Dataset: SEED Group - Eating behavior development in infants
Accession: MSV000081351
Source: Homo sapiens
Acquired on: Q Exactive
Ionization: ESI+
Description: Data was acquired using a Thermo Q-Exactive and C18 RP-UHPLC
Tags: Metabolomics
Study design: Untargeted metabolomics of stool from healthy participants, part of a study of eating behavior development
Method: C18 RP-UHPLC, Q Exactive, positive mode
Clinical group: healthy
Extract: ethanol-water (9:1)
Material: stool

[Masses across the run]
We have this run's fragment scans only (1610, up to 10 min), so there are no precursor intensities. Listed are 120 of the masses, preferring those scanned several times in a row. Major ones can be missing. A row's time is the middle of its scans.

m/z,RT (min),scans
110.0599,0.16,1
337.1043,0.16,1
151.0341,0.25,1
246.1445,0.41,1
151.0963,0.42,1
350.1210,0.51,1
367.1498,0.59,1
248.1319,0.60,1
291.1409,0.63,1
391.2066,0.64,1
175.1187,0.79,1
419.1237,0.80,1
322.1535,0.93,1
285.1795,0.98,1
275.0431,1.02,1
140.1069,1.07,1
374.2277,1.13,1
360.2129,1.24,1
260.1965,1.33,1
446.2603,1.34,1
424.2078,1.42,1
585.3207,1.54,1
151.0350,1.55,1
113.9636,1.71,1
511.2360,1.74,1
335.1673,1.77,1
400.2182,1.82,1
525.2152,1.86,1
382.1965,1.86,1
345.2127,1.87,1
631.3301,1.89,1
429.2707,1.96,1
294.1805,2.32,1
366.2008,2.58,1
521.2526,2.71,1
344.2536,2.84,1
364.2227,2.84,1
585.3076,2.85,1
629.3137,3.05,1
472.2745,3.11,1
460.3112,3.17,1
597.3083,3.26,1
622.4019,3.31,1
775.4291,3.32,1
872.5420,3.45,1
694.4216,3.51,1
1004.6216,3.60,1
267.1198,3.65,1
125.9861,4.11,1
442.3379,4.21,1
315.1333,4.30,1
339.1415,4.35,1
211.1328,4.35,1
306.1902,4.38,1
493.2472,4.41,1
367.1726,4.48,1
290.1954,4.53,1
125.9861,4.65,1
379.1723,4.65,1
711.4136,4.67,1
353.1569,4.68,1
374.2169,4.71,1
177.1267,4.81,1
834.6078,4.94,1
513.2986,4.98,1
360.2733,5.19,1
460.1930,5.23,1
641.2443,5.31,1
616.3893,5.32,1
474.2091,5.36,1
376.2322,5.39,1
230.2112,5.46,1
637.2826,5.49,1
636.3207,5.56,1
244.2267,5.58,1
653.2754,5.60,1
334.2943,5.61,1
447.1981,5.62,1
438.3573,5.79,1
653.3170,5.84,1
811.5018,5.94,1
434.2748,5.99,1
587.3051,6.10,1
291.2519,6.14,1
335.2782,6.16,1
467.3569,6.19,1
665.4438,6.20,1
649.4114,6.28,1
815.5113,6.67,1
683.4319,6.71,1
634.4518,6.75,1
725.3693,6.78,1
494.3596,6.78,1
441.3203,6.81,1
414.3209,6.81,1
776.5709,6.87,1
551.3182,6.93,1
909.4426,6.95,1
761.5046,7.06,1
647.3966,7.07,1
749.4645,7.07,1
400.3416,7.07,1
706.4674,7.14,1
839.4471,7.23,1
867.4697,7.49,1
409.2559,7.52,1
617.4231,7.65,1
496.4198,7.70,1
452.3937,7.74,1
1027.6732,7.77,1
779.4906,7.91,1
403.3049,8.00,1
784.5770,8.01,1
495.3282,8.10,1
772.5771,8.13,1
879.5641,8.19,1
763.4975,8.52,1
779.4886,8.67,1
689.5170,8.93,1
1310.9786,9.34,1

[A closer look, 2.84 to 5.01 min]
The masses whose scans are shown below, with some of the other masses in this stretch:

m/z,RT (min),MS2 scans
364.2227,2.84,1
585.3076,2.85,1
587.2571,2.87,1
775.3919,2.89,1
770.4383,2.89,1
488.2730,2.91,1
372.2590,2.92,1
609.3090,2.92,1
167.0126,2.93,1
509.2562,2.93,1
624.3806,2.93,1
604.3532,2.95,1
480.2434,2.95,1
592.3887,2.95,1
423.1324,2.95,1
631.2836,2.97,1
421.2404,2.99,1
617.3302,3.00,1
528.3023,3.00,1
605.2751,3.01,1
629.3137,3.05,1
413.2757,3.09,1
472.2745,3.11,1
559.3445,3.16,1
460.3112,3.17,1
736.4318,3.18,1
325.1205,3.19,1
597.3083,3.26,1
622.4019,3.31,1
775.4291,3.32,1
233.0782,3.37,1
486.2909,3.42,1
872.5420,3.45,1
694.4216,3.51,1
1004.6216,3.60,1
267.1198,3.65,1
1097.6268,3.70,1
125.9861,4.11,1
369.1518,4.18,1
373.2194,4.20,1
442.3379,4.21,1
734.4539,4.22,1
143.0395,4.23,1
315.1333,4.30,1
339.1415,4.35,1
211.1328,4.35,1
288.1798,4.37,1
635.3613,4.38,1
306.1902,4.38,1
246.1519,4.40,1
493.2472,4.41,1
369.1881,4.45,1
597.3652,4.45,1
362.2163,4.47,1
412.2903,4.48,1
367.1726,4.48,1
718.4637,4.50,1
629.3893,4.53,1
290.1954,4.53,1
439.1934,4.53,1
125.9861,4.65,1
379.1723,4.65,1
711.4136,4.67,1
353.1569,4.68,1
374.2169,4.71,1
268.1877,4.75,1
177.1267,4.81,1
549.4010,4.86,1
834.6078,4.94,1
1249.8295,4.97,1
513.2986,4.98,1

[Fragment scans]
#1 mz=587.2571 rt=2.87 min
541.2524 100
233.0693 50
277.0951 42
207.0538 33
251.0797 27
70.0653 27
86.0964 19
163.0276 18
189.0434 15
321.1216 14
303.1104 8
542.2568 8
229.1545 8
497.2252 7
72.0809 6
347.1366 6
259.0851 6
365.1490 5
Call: Losses from the precursor: CH2O2 to 541.2524. By mass alone: 86.0964 C5H12N+, 72.0809 C4H10N+, 70.0653 C4H8N+. No formula scored well. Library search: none.

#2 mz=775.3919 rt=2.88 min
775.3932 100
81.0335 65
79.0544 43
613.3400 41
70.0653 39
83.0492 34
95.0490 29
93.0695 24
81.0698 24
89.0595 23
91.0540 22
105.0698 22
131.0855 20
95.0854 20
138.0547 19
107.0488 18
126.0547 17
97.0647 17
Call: Losses from the precursor: C6H10O5 to 613.3400. By mass alone: 138.0547 C7H8NO2+, 131.0855 C10H11+, 126.0547 C6H8NO2+, 107.0488 C7H7O+, 105.0698 C8H9+, 97.0647 C6H9O+, 95.0854 C7H11+, 95.0490 C6H7O+, 93.0695 C7H9+, 91.0540 C7H7+, 89.0595 C4H9O2+, 83.0492 C5H7O+, 81.0698 C6H9+, 81.0335 C5H5O+, 79.0544 C6H7+, 70.0653 C4H8N+. No formula scored well. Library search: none.

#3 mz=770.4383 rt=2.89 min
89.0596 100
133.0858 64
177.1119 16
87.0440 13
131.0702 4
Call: By mass alone: 89.0596 C4H9O2+, 87.0440 C4H7O2+. No formula scored well. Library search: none.

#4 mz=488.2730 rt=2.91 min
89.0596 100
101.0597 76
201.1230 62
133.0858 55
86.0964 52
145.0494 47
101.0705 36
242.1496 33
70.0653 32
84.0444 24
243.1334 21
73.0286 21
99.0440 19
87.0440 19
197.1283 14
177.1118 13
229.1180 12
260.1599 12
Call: By mass alone: 145.0494 C6H9O4+, 101.0705 C4H9N2O+, 101.0597 C5H9O2+, 99.0440 C5H7O2+, 89.0596 C4H9O2+, 87.0440 C4H7O2+, 86.0964 C5H12N+, 84.0444 C4H6NO+, 73.0286 C3H5O2+, 70.0653 C4H8N+. No formula scored well. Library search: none.

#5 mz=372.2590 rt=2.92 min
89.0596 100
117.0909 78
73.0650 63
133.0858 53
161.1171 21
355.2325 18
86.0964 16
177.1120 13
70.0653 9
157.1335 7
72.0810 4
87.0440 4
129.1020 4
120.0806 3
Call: Likely CCOCCOCCOCCOCCOCCOCCOCCO (C16H34O8, [M+NH4]+). Estimated probability 0.72.
Ranked candidates for C16H34O8 [M+NH4]+:
- CCOCCOCCOCCOCCOCCOCCOCCO, p=72%
- none of these, p=28%
Annotated peaks:
- 355.2325 = C16H35O8+ (loss of NH3)
- 177.1120 = C8H17O4+
- 161.1171 = C8H17O3+ (*CCOCCOCCOCC)
- 117.0909 = C6H13O2+ (*CCOCCOCC)
- 89.0596 = C4H9O2+
- 73.0650 = C4H9O+ (*CCOCC)

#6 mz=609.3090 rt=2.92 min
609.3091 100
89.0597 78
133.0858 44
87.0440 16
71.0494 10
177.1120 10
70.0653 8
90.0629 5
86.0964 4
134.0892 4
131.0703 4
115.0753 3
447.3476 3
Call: C26H50NaO14+; most likely C26H50O14 as [M+Na]+. No structure assigned. This ion alone may not settle the call. Estimated probability 0.76.
Annotated peaks:
- 609.3091 = C26H50NaO14+ precursor
- 177.1120 = C8H17O4+
- 131.0703 = C6H11O3+
- 89.0597 = C4H9O2+
- 87.0440 = C4H7O2+
- 71.0494 = C4H7O+

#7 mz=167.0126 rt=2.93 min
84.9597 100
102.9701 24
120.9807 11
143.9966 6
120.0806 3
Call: Likely inorganic or metal-containing ion. Estimated probability 0.80.

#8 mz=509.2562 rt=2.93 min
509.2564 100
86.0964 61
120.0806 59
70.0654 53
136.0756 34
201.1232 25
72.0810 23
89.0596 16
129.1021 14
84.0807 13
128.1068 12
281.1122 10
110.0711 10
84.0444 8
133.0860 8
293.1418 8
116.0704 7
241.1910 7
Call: By mass alone: 136.0756 C8H10NO+, 129.1021 C6H13N2O+, 128.1068 C7H14NO+, 120.0806 C8H10N+, 116.0704 C5H10NO2+, 110.0711 C5H8N3+, 89.0596 C4H9O2+, 86.0964 C5H12N+, 84.0807 C5H10N+, 84.0444 C4H6NO+, 72.0810 C4H10N+, 70.0654 C4H8N+. Formula candidates: C19H37N6O10+ 0.17. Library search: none.

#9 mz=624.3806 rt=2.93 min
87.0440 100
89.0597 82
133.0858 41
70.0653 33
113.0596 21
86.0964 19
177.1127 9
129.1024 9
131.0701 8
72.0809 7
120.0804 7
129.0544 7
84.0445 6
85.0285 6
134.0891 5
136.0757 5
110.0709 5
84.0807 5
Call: By mass alone: 136.0757 C8H10NO+, 131.0701 C6H11O3+, 129.1024 C6H13N2O+, 129.0544 C6H9O3+, 120.0804 C8H10N+, 113.0596 C6H9O2+, 110.0709 C5H8N3+, 89.0597 C4H9O2+, 87.0440 C4H7O2+, 86.0964 C5H12N+, 85.0285 C4H5O2+, 84.0807 C5H10N+, 84.0445 C4H6NO+, 72.0809 C4H10N+, 70.0653 C4H8N+. No formula scored well. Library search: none.

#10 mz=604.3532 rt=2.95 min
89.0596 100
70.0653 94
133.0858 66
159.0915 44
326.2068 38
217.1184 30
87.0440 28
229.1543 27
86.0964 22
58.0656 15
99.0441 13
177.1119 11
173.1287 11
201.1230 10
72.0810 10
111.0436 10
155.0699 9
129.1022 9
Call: Comes out with scan 6, and together they fit one molecule, C26H50O14, as [M+Na]+ there and [M+NH4]+ here. The ion is then C26H54NO14+.
Annotated peaks:
- 177.1119 = C8H17O4+
- 155.0699 = C8H11O3+
- 111.0436 = C6H7O2+
- 99.0441 = C5H7O2+
- 89.0596 = C4H9O2+
- 87.0440 = C4H7O2+

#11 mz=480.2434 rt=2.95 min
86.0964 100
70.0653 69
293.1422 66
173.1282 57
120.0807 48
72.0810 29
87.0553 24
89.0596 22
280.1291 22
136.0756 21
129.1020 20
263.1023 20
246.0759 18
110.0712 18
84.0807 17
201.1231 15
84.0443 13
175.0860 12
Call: By mass alone: 173.1282 C8H17N2O2+, 136.0756 C8H10NO+, 129.1020 C6H13N2O+, 120.0807 C8H10N+, 110.0712 C5H8N3+, 89.0596 C4H9O2+, 87.0553 C3H7N2O+, 86.0964 C5H12N+, 84.0807 C5H10N+, 84.0443 C4H6NO+, 72.0810 C4H10N+, 70.0653 C4H8N+. No formula scored well. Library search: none.

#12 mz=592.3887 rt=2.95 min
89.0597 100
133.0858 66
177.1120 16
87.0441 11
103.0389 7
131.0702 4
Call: C26H58NO13+; most likely C26H54O13 as [M+NH4]+. No structure assigned. Estimated probability 0.77.
Ranked candidates for C26H54O13 [M+NH4]+:
- CCOCCOCCOCCOCCOCCOCCOCCOCCOCCOCCOCCOCCO, p=43%
- OCCOCCOCCOCCOCCOCCCCOCCOCCOCCOCCOCCOCCO, p=5%
- none of these, p=52%
Annotated peaks:
- 177.1120 = C8H17O4+
- 103.0389 = C4H7O3+
- 89.0597 = C4H9O2+
- 87.0441 = C4H7O2+

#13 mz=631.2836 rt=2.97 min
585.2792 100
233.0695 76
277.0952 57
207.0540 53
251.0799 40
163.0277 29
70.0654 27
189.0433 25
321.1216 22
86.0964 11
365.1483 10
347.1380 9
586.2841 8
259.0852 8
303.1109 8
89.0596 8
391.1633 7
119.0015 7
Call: Losses from the precursor: CH2O2 to 585.2792. By mass alone: 89.0596 C4H9O2+, 86.0964 C5H12N+, 70.0654 C4H8N+. No formula scored well. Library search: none.

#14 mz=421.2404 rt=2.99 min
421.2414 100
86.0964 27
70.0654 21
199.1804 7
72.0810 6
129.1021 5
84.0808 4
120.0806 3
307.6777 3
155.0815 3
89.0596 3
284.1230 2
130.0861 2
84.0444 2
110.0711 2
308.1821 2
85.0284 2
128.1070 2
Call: By mass alone: 155.0815 C7H11N2O2+, 130.0861 C6H12NO2+, 129.1021 C6H13N2O+, 128.1070 C7H14NO+, 120.0806 C8H10N+, 110.0711 C5H8N3+, 89.0596 C4H9O2+, 86.0964 C5H12N+, 85.0284 C4H5O2+, 84.0808 C5H10N+, 84.0444 C4H6NO+, 72.0810 C4H10N+, 70.0654 C4H8N+. Formula candidates: C16H33N6O7+ 0.12. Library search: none.

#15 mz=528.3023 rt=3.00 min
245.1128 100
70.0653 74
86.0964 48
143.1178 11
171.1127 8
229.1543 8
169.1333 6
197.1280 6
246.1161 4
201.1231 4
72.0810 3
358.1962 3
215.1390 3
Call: C24H42N5O8+; most likely C24H41N5O8 as [M+H]+. No structure assigned. Estimated probability 0.98.
Annotated peaks:
- 245.1128 = C10H17N2O5+
- 229.1543 = C11H21N2O3+
- 197.1280 = C10H17N2O2+
- 171.1127 = C8H15N2O2+
- 169.1333 = C9H17N2O+
- 143.1178 = C7H15N2O+
- 86.0964 = C5H12N+
- 70.0653 = C4H8N+

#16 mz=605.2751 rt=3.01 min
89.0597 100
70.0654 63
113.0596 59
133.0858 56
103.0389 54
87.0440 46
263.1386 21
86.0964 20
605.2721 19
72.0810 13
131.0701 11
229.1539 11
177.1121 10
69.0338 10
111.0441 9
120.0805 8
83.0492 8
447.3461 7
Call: Formula candidates: C23H45N2O16+ 0.83. If C23H45N2O16+: peaks explained: 263.1386 C14H19N2O3+, 229.1539 C11H21N2O3+, 177.1121 C8H17O4+, 131.0701 C6H11O3+, 120.0805 C8H10N+, 113.0596 C6H9O2+, 111.0441 C6H7O2+, 103.0389 C4H7O3+, 89.0597 C4H9O2+, 87.0440 C4H7O2+, 86.0964 C5H12N+, 83.0492 C5H7O+, 72.0810 C4H10N+, 70.0654 C4H8N+, 69.0338 C4H5O+. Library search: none.

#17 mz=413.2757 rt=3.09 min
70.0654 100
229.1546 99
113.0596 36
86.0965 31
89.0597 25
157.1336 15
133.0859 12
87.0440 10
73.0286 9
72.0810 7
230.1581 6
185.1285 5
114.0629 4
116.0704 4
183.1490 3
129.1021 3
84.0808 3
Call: C20H37N4O5+; most likely C20H36N4O5 as [M+H]+. No structure assigned. Estimated probability 0.96. Likely class: Polypeptides.
Annotated peaks:
- 229.1546 = C11H21N2O3+
- 185.1285 = C9H17N2O2+
- 157.1336 = C8H17N2O+
- 113.0596 = C6H9O2+
- 87.0440 = C4H7O2+
- 86.0965 = C5H12N+
- 73.0286 = C3H5O2+
- 72.0810 = C4H10N+
- 70.0654 = C4H8N+

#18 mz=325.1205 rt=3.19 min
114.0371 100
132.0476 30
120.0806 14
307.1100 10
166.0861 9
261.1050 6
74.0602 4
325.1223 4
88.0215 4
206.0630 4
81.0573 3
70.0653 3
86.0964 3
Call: By mass alone: 120.0806 C8H10N+. Formula candidates: C15H21N2O4S+ 0.38. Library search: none.

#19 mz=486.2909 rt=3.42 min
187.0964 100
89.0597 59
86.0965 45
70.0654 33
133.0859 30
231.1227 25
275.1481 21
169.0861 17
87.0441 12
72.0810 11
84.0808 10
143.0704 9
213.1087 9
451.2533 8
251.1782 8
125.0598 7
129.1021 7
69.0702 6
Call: Ion formula C21H44NO11+; adduct and structure open. A better scan would help confirm this. Estimated probability 0.91.
Annotated peaks:
- 451.2533 = C21H39O10+ (loss of H2O + NH3)
- 251.1782 = C19H23+
- 231.1227 = C11H19O5+
- 187.0964 = C9H15O4+
- 169.0861 = C9H13O3+
- 143.0704 = C7H11O3+
- 125.0598 = C7H9O2+
- 89.0597 = C4H9O2+
- 87.0441 = C4H7O2+
- 69.0702 = C5H9+

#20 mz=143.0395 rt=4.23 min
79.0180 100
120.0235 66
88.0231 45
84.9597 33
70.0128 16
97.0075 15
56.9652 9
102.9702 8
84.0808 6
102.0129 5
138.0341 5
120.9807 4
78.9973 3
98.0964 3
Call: No formula scored well. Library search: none.

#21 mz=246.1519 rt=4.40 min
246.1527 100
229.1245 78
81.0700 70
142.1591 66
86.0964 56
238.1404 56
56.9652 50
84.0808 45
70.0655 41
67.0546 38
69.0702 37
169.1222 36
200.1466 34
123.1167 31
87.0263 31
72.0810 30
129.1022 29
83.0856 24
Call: Ion formula C12H24NO2S+; adduct and structure open. Estimated probability 0.96.
Annotated peaks:
- 246.1527 = C12H24NO2S+ precursor
- 200.1466 = C11H22NS+ (loss of CH2O2)
- 169.1222 = C10H17O2+ (loss of C2H7NS)
- 142.1591 = C9H20N+
- 123.1167 = C9H15+
- 87.0263 = C4H7S+
- 86.0964 = C5H12N+
- 84.0808 = C5H10N+
- 83.0856 = C6H11+
- 81.0700 = C6H9+
- 72.0810 = C4H10N+
- 70.0655 = C4H8N+
- 69.0702 = C5H9+
- 67.0546 = C5H7+

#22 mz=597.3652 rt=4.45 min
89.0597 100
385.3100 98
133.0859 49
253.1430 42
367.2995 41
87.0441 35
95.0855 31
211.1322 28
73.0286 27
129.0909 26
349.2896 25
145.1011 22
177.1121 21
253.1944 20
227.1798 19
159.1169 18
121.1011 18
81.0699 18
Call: By mass alone: 159.1169 C12H15+, 145.1011 C11H13+, 129.0909 C7H13O2+, 121.1011 C9H13+, 95.0855 C7H11+, 89.0597 C4H9O2+, 87.0441 C4H7O2+, 81.0699 C6H9+, 73.0286 C3H5O2+. No formula scored well. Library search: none.

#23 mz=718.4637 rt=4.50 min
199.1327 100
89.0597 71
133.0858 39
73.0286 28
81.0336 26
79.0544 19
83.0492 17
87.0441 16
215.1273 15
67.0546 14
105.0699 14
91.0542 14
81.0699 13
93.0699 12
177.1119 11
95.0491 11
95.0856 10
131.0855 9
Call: Formula candidates: C37H69NO10P+ 0.69; C39H64N3O9+ 0.09. If C37H69NO10P+: assigned product ions: 215.1273 C11H19O4+, 199.1327 C11H19O3+, 131.0855 C10H11+, 105.0699 C8H9+, 95.0856 C7H11+, 95.0491 C6H7O+, 93.0699 C7H9+, 91.0542 C7H7+, 87.0441 C4H7O2+, 83.0492 C5H7O+, 81.0699 C6H9+, 81.0336 C5H5O+, 79.0544 C6H7+, 73.0286 C3H5O2+, 67.0546 C5H7+. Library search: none.

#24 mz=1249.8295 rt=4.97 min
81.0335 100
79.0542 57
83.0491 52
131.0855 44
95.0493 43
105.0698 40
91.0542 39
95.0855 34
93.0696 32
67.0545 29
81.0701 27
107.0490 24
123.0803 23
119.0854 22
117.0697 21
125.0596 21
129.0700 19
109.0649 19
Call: By mass alone: 131.0855 C10H11+, 129.0700 C10H9+, 125.0596 C7H9O2+, 123.0803 C8H11O+, 119.0854 C9H11+, 117.0697 C9H9+, 109.0649 C7H9O+, 107.0490 C7H7O+, 105.0698 C8H9+, 95.0855 C7H11+, 95.0493 C6H7O+, 93.0696 C7H9+, 91.0542 C7H7+, 83.0491 C5H7O+, 81.0701 C6H9+, 81.0335 C5H5O+, 79.0542 C6H7+, 67.0545 C5H7+. No formula scored well. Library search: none.

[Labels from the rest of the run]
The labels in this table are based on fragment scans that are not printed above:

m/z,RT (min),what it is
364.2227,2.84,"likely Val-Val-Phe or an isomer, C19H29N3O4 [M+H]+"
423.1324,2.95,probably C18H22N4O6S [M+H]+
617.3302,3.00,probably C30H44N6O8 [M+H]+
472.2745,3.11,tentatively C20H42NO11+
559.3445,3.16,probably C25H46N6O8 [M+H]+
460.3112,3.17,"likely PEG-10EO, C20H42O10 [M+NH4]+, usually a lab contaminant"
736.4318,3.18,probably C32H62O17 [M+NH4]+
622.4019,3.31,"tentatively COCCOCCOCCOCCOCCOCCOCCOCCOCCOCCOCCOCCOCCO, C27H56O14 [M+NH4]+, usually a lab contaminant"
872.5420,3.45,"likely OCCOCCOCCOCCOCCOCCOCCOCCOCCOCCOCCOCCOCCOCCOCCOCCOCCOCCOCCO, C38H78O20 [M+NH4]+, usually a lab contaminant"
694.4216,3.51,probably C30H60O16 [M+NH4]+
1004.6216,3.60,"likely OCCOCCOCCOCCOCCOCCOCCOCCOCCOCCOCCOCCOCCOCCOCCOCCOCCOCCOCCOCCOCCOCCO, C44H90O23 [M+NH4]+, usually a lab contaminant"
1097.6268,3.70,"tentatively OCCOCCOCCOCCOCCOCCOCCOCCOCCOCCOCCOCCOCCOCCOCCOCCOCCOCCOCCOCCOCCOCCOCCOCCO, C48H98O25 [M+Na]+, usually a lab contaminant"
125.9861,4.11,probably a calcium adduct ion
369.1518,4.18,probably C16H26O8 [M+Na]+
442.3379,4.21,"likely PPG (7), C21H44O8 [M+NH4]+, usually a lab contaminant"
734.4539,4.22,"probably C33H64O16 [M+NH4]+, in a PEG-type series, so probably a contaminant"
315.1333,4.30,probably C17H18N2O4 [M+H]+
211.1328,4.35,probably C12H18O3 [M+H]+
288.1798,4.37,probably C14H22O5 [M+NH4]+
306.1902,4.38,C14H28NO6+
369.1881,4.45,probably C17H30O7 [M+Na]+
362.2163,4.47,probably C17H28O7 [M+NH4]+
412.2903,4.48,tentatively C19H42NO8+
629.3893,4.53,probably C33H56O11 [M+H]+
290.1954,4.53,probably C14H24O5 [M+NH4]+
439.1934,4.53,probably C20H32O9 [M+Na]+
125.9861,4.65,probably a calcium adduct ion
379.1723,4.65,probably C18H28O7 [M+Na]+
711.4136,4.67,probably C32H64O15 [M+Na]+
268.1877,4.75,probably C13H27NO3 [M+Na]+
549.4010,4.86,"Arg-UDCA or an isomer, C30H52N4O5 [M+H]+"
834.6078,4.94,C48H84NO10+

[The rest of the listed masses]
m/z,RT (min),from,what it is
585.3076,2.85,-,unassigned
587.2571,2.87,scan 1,unassigned
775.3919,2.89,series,"likely an ethoxylated polymer, one of a series with steps of C2H4O"
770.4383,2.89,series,"likely an ethoxylated polymer, one of a series with steps of C2H4O"
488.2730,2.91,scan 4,unassigned
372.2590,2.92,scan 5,"likely CCOCCOCCOCCOCCOCCOCCOCCO, C16H34O8 [M+NH4]+, usually a lab contaminant"
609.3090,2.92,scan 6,probably C26H50O14 [M+Na]+
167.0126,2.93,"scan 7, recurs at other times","probably an inorganic or metal-containing ion (perhaps background, or a peak's tail)"
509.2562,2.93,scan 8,unassigned
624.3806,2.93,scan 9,unassigned
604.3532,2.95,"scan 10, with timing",probably [M+NH4]+ of the molecule that gives 609.3090 (C26H50O14)
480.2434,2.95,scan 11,unassigned
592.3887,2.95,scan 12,"probably C26H54O13 [M+NH4]+, in a PEG-type series, so probably a contaminant"
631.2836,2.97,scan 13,unassigned
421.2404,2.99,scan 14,unassigned
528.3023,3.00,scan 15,probably C24H41N5O8 [M+H]+
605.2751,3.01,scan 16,unassigned
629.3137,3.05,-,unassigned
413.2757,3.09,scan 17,probably C20H36N4O5 [M+H]+
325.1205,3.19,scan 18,unassigned
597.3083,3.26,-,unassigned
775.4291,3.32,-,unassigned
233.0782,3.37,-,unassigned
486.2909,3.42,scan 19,probably C21H44NO11+
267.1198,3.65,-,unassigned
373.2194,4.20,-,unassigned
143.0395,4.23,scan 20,unassigned
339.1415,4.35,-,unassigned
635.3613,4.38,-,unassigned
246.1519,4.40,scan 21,C12H24NO2S+
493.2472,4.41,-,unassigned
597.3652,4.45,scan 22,unassigned
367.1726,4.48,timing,probably [M+Na]+ of the molecule that gives 362.2163 (C17H28O7)
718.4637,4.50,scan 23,unassigned
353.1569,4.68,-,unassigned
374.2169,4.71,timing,probably [M+NH4]+ of the molecule that gives 379.1723 (C18H28O7)
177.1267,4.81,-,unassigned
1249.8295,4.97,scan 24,unassigned
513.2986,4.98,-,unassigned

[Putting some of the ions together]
- At 2.92 min, 2 masses probably come from one molecule, C26H50O14: 609.3090 [M+Na]+ and 604.3532 [M+NH4]+.
- At 4.47 min, 2 masses probably come from one molecule, C17H28O7: 362.2163 [M+NH4]+ and 367.1726 [M+Na]+.
- At 4.65 min, 2 masses probably come from one molecule, C18H28O7: 379.1723 [M+Na]+ and 374.2169 [M+NH4]+.